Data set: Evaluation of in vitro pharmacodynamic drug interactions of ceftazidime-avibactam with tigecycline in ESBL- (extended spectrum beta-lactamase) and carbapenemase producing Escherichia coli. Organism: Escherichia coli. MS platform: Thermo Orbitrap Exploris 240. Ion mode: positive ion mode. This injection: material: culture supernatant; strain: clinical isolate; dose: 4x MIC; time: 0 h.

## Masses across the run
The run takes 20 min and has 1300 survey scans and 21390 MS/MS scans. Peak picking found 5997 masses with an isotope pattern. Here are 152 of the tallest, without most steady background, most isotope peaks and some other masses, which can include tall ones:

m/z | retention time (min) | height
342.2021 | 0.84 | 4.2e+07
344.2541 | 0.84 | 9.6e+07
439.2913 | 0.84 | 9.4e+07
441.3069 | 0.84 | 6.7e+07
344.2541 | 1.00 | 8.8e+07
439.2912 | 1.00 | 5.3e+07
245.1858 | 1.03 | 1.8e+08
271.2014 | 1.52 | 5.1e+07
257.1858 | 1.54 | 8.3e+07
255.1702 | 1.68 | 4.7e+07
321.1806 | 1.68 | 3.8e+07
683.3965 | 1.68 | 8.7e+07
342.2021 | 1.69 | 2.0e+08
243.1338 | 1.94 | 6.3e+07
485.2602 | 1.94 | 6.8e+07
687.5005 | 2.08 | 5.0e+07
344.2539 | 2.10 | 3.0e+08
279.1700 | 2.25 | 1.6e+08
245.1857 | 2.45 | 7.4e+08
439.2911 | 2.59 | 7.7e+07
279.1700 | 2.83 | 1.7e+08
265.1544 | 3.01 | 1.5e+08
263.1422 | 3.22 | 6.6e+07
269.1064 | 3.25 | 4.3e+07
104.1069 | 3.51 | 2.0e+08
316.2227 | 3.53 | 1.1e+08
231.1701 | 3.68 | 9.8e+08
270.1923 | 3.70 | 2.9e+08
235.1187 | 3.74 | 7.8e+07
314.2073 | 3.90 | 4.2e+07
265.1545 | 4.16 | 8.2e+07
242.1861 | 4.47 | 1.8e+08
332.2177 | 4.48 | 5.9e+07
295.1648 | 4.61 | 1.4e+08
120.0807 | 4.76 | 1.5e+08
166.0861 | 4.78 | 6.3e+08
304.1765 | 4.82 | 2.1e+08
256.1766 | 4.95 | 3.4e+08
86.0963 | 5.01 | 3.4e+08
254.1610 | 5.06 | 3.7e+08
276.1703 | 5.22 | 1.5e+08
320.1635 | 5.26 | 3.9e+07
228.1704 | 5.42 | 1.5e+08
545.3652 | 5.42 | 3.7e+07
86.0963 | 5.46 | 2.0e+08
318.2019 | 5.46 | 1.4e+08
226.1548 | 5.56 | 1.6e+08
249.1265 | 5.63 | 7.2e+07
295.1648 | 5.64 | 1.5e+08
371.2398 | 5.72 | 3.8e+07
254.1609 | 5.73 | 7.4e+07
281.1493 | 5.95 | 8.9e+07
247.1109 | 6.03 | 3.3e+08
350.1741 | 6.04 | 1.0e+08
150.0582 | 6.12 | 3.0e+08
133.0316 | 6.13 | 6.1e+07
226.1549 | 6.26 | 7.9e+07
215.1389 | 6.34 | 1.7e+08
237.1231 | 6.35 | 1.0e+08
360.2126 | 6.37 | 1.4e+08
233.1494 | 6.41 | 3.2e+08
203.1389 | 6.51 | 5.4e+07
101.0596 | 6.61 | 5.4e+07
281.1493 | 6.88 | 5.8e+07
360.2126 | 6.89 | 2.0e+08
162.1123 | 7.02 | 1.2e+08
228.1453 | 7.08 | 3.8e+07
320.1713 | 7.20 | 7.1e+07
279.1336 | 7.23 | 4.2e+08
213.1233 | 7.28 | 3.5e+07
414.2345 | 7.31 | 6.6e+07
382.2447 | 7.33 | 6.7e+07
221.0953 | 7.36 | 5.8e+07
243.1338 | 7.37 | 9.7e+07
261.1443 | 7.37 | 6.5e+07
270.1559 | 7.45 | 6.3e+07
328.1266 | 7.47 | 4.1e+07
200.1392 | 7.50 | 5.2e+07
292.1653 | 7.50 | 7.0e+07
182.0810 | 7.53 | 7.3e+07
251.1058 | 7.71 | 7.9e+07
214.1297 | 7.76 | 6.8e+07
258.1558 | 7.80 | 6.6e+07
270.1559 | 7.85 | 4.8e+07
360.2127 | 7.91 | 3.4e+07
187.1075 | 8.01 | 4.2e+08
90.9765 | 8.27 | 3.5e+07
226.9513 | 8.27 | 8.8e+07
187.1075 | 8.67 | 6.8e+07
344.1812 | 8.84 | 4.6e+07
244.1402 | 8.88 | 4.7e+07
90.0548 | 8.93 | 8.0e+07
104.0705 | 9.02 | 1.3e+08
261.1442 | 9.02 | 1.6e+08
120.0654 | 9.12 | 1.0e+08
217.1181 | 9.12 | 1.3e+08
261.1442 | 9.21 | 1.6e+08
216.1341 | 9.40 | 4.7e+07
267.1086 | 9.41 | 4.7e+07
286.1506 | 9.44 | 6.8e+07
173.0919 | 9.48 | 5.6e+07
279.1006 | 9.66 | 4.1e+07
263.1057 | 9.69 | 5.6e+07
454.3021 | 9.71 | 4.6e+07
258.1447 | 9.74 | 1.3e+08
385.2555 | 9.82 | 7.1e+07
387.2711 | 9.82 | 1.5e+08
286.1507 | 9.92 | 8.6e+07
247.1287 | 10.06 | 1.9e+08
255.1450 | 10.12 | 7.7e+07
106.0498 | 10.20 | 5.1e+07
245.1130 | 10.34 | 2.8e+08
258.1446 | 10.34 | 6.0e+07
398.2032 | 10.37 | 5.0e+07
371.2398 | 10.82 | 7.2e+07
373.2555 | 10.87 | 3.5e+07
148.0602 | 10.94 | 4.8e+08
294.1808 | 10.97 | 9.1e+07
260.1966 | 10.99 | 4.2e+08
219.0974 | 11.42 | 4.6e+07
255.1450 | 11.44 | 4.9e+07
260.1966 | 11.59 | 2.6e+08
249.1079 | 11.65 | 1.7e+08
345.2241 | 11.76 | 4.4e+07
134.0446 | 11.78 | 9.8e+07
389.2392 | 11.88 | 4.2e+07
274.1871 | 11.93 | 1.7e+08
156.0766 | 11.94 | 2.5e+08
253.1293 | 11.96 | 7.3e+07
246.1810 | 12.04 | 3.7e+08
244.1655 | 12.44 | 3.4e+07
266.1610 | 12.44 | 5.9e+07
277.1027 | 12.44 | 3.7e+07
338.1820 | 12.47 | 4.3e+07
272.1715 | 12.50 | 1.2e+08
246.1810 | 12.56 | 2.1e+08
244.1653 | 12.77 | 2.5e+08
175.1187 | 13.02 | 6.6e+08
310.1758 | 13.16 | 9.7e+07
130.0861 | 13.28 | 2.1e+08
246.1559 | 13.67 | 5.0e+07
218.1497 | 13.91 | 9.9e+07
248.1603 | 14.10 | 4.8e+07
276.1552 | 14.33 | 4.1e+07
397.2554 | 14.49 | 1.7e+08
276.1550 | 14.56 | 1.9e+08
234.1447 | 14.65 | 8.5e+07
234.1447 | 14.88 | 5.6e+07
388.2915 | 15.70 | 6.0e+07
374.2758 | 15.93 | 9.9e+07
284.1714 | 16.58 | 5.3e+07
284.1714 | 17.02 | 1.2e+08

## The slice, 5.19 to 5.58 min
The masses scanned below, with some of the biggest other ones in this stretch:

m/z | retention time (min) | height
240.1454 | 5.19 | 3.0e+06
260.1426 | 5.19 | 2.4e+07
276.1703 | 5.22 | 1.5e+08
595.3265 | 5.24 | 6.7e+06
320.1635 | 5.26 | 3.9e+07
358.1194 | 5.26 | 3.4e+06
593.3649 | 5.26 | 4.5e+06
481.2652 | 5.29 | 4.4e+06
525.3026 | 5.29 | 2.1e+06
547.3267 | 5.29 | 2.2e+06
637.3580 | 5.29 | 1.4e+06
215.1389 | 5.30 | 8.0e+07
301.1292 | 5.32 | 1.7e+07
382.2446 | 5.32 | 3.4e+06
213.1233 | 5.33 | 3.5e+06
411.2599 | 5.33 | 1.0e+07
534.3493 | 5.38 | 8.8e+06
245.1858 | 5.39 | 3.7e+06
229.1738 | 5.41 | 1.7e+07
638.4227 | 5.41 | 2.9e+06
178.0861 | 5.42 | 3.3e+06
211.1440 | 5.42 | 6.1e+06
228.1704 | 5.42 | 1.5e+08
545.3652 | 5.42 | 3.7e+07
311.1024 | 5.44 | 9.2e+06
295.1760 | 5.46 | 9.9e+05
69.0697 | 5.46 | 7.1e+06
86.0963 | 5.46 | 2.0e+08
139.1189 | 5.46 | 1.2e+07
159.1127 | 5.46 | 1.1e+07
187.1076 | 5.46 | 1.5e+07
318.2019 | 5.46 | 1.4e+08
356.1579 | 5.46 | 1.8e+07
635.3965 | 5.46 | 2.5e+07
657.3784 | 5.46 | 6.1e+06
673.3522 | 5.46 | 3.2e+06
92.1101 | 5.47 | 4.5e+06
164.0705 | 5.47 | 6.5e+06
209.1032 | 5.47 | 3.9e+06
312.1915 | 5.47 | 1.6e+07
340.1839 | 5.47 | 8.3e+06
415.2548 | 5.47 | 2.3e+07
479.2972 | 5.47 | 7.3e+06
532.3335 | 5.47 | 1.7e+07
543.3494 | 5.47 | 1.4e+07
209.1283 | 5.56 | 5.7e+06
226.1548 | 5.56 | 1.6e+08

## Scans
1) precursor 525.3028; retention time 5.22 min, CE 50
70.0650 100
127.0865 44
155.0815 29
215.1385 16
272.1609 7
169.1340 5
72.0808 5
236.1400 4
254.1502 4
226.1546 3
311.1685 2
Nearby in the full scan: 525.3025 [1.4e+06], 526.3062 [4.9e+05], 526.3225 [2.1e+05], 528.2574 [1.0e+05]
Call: Fragments: 127.0865 C6H11N2O+, 70.0650 C4H8N+. The ion is C24H41N6O7+. Likely class: Polypeptides.

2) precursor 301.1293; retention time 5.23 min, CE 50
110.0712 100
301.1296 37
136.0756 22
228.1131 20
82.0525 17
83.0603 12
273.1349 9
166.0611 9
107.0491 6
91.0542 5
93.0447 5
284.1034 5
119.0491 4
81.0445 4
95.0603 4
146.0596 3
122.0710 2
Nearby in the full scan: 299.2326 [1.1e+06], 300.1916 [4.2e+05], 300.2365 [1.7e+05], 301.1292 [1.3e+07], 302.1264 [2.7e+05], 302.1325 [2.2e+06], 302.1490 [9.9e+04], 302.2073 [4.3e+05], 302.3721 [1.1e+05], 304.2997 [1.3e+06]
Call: Fragment formulas: 228.1131 C13H14N3O+, 136.0756 C8H10NO+, 110.0712 C5H8N3+. C15H17N4O3+; most likely C15H16N4O3 as [M+H]+. No structure assigned.
Chance of each structure: O=C1NC(Cc2cnc[nH]2)C(=O)NC1Cc1ccc(O)cc1 as [M+H]+ (in silico) (0.19); YH dipeptide, NC(Cc1ccc(O)cc1)C(=O)NC(Cc1cnc[nH]1)C(=O)O as [M+H-H2O]+ (0.05); none of these (0.76)

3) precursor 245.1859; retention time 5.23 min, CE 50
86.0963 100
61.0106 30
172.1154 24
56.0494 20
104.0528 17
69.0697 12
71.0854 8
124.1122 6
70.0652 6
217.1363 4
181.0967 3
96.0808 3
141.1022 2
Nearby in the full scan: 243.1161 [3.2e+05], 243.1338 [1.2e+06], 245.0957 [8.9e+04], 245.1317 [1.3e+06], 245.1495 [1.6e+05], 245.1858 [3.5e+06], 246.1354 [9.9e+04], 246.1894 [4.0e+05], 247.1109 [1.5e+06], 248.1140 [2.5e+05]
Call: Fragment formulas: 86.0963 C5H12N+, 56.0494 C3H6N+. C12H25N2O3+; most likely C12H24N2O3 as [M+H]+. No structure assigned. Likely class: Carboxylic acids and derivatives.

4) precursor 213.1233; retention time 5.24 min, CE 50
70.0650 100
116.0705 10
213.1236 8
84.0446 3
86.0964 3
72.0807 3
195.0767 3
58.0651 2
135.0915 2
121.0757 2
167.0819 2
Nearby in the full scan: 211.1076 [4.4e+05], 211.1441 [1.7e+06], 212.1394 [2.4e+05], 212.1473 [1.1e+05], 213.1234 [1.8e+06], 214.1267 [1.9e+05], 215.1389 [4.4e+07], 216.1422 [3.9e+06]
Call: Fragments: 116.0705 C5H10NO2+, 70.0650 C4H8N+. The ion is C10H17N2O3+. May be an in-source fragment.

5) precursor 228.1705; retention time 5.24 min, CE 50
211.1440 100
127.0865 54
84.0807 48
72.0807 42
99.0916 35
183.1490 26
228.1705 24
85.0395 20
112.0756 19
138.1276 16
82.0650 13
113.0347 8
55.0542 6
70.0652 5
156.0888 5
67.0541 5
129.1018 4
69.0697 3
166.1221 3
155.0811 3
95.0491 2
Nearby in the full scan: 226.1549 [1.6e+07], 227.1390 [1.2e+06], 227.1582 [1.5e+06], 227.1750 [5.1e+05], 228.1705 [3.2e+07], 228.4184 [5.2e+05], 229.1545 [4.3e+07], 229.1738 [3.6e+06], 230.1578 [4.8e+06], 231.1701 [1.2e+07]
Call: Assigned product ions: 211.1440 C11H19N2O2+, 183.1490 C10H19N2O+, 127.0865 C6H11N2O+, 99.0916 C5H11N2+, 84.0807 C5H10N+, 72.0807 C4H10N+. The ion is C11H22N3O2+.

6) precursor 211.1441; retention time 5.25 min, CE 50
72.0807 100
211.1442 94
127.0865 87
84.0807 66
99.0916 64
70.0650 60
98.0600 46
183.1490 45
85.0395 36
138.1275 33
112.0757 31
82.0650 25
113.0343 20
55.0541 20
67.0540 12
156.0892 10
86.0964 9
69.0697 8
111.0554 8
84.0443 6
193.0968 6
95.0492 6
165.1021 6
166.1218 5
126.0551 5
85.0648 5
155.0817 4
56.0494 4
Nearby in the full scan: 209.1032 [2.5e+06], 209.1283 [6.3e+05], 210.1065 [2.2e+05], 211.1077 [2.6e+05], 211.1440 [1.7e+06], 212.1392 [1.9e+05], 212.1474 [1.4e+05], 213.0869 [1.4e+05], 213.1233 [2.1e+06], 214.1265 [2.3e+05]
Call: Assigned ions: 127.0865 C6H11N2O+, 99.0916 C5H11N2+, 98.0600 C5H8NO+, 84.0807 C5H10N+, 72.0807 C4H10N+, 70.0650 C4H8N+. C11H19N2O2+; most likely C11H18N2O2 as [M+H]+. No structure assigned.

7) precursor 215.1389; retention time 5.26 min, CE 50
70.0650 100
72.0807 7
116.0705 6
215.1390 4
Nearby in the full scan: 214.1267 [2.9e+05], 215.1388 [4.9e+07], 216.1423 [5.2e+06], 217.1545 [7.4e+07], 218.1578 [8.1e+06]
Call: Assigned ions: 72.0807 C4H10N+, 70.0650 C4H8N+. The ion is C10H19N2O3+. Likely class: Carboxylic acids and derivatives. May be an in-source fragment.

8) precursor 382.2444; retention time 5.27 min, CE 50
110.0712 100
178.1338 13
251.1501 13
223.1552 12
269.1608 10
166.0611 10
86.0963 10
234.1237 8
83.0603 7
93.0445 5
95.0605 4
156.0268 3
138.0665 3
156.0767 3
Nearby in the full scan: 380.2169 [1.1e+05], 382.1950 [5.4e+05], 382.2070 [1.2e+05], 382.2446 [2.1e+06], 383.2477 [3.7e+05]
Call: C18H32N5O4+; most likely C18H31N5O4 as [M+H]+. No structure assigned. Likely class: Polypeptides.
Chance of each structure for C18H31N5O4 [M+H]+: CC(C)CC(N)C(=O)NC(Cc1cnc[nH]1)C(=O)NC(CC(C)C)C(=O)O (0.15); CCC(C)C(NC(=O)C(Cc1cnc[nH]1)NC(=O)C(N)CC(C)C)C(=O)O (0.09); CCC(C)C(N)C(=O)NC(Cc1cnc[nH]1)C(=O)NC(CC(C)C)C(=O)O (0.05); CCC(C)C(N)C(=O)NC(Cc1cnc[nH]1)C(=O)NC(C(=O)O)C(C)CC (0.04); none of these (0.67)

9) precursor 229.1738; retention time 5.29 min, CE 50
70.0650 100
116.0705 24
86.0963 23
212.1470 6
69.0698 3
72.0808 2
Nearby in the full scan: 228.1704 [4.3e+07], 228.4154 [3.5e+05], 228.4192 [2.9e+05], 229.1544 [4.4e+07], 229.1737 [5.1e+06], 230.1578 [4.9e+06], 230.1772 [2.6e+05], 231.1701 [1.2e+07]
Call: The ion is C11H22N3O2+. The selected precursor is its M+1 isotope peak. The spectrum may be mixed.

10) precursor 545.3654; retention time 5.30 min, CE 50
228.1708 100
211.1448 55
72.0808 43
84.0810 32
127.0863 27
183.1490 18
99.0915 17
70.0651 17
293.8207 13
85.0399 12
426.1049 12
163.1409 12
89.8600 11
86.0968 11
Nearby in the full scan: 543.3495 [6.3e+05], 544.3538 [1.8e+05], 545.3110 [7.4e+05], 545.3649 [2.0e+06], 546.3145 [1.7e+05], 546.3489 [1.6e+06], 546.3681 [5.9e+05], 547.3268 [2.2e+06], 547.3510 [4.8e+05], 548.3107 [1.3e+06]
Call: By mass alone: 127.0863 C6H11N2O+, 99.0915 C5H11N2+, 84.0810 C5H10N+, 72.0808 C4H10N+, 70.0651 C4H8N+.

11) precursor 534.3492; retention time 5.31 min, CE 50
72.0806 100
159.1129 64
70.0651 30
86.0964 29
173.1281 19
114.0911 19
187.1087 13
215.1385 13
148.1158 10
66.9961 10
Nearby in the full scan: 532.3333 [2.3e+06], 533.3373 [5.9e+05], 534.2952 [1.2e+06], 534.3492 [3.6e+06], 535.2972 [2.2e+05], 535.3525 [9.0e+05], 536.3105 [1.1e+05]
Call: Candidate ion formulas, none certain: C24H48N5O8+ 0.12. By mass alone: 173.1281 C8H17N2O2+, 159.1129 C7H15N2O2+, 86.0964 C5H12N+, 72.0806 C4H10N+, 70.0651 C4H8N+.

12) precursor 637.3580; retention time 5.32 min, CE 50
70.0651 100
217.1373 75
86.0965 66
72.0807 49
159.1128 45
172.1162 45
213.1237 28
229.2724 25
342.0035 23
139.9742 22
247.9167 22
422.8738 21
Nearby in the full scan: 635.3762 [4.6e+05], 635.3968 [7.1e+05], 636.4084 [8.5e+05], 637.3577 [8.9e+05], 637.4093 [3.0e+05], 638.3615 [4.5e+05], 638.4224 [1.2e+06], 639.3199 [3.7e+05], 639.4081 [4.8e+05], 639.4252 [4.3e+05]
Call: By mass alone: 159.1128 C7H15N2O2+, 86.0965 C5H12N+, 72.0807 C4H10N+, 70.0651 C4H8N+.

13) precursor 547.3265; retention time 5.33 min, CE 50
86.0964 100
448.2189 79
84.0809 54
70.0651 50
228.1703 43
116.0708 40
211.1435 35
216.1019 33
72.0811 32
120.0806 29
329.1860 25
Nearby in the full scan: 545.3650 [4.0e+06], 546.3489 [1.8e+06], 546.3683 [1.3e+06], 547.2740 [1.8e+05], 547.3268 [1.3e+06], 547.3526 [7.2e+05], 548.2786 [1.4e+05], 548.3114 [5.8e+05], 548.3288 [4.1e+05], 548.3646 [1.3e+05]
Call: By mass alone: 116.0708 C5H10NO2+, 86.0964 C5H12N+, 84.0809 C5H10N+, 72.0811 C4H10N+, 70.0651 C4H8N+.

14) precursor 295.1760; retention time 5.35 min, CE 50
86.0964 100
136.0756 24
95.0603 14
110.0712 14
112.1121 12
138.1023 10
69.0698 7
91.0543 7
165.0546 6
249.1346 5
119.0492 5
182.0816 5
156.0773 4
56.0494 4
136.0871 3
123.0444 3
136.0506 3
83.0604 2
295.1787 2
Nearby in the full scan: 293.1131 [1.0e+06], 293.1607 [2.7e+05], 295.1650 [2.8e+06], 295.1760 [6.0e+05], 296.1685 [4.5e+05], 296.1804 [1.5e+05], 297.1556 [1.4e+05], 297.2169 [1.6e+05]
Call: Tentative composition C14H23N4O3+. This ion alone may not settle the call. The spectrum may be mixed.

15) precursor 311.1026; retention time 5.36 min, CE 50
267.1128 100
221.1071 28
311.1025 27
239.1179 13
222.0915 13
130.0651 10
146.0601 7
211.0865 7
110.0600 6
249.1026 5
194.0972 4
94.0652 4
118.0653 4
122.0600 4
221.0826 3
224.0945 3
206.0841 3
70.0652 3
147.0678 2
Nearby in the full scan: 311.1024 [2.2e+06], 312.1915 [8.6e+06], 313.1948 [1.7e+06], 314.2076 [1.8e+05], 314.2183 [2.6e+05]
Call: Fragments: 267.1128 C16H15N2O2+, 239.1179 C15H15N2O+, 222.0915 C15H12NO+, 221.1071 C15H13N2+, 146.0601 C9H8NO+, 130.0651 C9H8N+. C17H15N2O4+; most likely C17H14N2O4 as [M+H]+. No structure assigned.

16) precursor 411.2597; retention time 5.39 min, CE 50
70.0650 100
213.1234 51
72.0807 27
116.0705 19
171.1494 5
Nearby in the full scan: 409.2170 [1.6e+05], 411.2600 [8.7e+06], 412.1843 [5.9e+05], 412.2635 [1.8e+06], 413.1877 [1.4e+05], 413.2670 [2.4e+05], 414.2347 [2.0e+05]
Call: Assigned product ions: 213.1234 C10H17N2O3+, 116.0705 C5H10NO2+, 72.0807 C4H10N+, 70.0650 C4H8N+. Tentatively CC(C)C(N)C(=O)NC(C(=O)N1CCCC1C(=O)N1CCCC1C(=O)O)C(C)C or a related isomer (C20H34N4O5, [M+H]+).

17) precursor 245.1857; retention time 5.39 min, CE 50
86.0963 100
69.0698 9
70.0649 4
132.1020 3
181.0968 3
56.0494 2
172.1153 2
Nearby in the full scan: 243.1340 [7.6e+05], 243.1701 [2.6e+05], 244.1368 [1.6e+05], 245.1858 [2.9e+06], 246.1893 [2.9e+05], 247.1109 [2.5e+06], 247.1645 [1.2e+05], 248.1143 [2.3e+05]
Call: Fragment formulas: 86.0963 C5H12N+, 69.0698 C5H9+. Tentatively H-Leu-Ile-OH, CCC(C)C(NC(=O)C(N)CC(C)C)C(=O)O or a related isomer (C12H24N2O3, [M+H]+).

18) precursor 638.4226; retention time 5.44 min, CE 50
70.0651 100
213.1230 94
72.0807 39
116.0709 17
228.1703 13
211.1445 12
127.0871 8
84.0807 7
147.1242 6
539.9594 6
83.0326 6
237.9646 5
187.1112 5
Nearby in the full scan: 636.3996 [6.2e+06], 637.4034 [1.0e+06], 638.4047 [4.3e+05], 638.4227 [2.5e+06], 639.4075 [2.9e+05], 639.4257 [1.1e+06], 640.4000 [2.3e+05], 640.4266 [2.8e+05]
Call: Assigned ions: 228.1703 C11H22N3O2+, 213.1230 C10H17N2O3+, 211.1445 C11H19N2O2+, 116.0709 C5H10NO2+, 72.0807 C4H10N+, 70.0651 C4H8N+. C31H56N7O7+; most likely C31H55N7O7 as [M+H]+. No structure assigned.

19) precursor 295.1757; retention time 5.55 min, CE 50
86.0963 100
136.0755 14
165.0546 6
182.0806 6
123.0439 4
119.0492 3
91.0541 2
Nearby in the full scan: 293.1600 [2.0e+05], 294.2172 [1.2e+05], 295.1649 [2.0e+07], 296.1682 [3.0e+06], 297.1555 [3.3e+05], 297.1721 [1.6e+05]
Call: Candidate ion formulas, none certain: C14H23N4O3+ 0.24. By mass alone: 136.0755 C8H10NO+, 86.0963 C5H12N+. The spectrum may be mixed.

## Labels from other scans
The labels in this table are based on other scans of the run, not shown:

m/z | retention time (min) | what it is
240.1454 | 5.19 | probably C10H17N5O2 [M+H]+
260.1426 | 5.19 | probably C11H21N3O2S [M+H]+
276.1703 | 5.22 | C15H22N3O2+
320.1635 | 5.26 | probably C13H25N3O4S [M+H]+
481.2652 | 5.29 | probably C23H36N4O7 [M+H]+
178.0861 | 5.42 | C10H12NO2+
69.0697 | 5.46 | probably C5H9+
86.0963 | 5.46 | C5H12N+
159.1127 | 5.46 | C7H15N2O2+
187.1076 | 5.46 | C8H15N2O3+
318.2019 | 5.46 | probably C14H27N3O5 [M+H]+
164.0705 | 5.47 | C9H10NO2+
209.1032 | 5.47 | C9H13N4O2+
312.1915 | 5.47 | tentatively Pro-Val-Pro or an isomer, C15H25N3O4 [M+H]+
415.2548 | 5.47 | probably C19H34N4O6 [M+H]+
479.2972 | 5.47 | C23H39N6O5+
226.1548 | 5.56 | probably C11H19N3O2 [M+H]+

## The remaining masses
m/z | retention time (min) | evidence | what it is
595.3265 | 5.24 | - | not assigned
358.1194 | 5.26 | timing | probably [M+K]+ of the molecule that gives 320.1635 (C13H25N3O4S)
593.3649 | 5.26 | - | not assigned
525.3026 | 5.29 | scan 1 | C24H41N6O7+
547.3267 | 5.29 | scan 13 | not assigned
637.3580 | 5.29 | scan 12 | not assigned
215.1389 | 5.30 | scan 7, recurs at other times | C10H19N2O3+ (perhaps background, or a peak's tail)
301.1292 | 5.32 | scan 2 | probably C15H16N4O3 [M+H]+
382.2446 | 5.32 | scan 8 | probably C18H31N5O4 [M+H]+
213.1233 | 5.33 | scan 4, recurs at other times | C10H17N2O3+ (perhaps background, or a peak's tail)
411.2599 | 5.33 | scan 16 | tentatively CC(C)C(N)C(=O)NC(C(=O)N1CCCC1C(=O)N1CCCC1C(=O)O)C(C)C or an isomer, C20H34N4O5 [M+H]+
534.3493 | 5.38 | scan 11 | not assigned
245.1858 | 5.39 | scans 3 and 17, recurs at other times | tentatively H-Leu-Ile-OH or an isomer, C12H24N2O3 [M+H]+ (perhaps background, or a peak's tail)
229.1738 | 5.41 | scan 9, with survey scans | probably an isotope peak of 228.1704
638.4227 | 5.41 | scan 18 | probably C31H55N7O7 [M+H]+
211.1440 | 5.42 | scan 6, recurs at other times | probably C11H18N2O2 [M+H]+ (perhaps background, or a peak's tail)
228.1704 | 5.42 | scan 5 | C11H22N3O2+
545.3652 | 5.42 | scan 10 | not assigned
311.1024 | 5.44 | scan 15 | probably C17H14N2O4 [M+H]+
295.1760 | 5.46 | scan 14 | tentatively C14H23N4O3+ (the spectrum may be mixed)
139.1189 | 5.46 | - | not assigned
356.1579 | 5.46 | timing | probably [M+K]+ of the molecule that gives 318.2019 (C14H27N3O5)
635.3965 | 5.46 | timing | probably [2M+H]+ of the molecule that gives 318.2019 (C14H27N3O5)
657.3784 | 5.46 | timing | probably [2M+Na]+ of the molecule that gives 318.2019 (C14H27N3O5)
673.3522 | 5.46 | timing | probably [2M+K]+ of the molecule that gives 318.2019 (C14H27N3O5)
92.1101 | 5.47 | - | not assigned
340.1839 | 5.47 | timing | probably [M+Na]+ of the molecule that gives 318.2019 (C14H27N3O5)
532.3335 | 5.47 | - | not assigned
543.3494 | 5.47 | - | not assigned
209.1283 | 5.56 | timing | probably [M+H-NH3]+ of the molecule that gives 226.1548 (C11H19N3O2)

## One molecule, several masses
- At 5.26 min, 2 masses probably come from one molecule, C13H25N3O4S: 320.1635 [M+H]+ and 358.1194 [M+K]+.
- At 5.46 min, 6 masses probably come from one molecule, C14H27N3O5: 318.2019 [M+H]+, 340.1839 [M+Na]+, 356.1579 [M+K]+, 635.3965 [2M+H]+, 657.3784 [2M+Na]+ and 673.3522 [2M+K]+.
- At 5.56 min, 2 masses probably come from one molecule, C11H19N3O2: 226.1548 [M+H]+ and 209.1283 [M+H-NH3]+.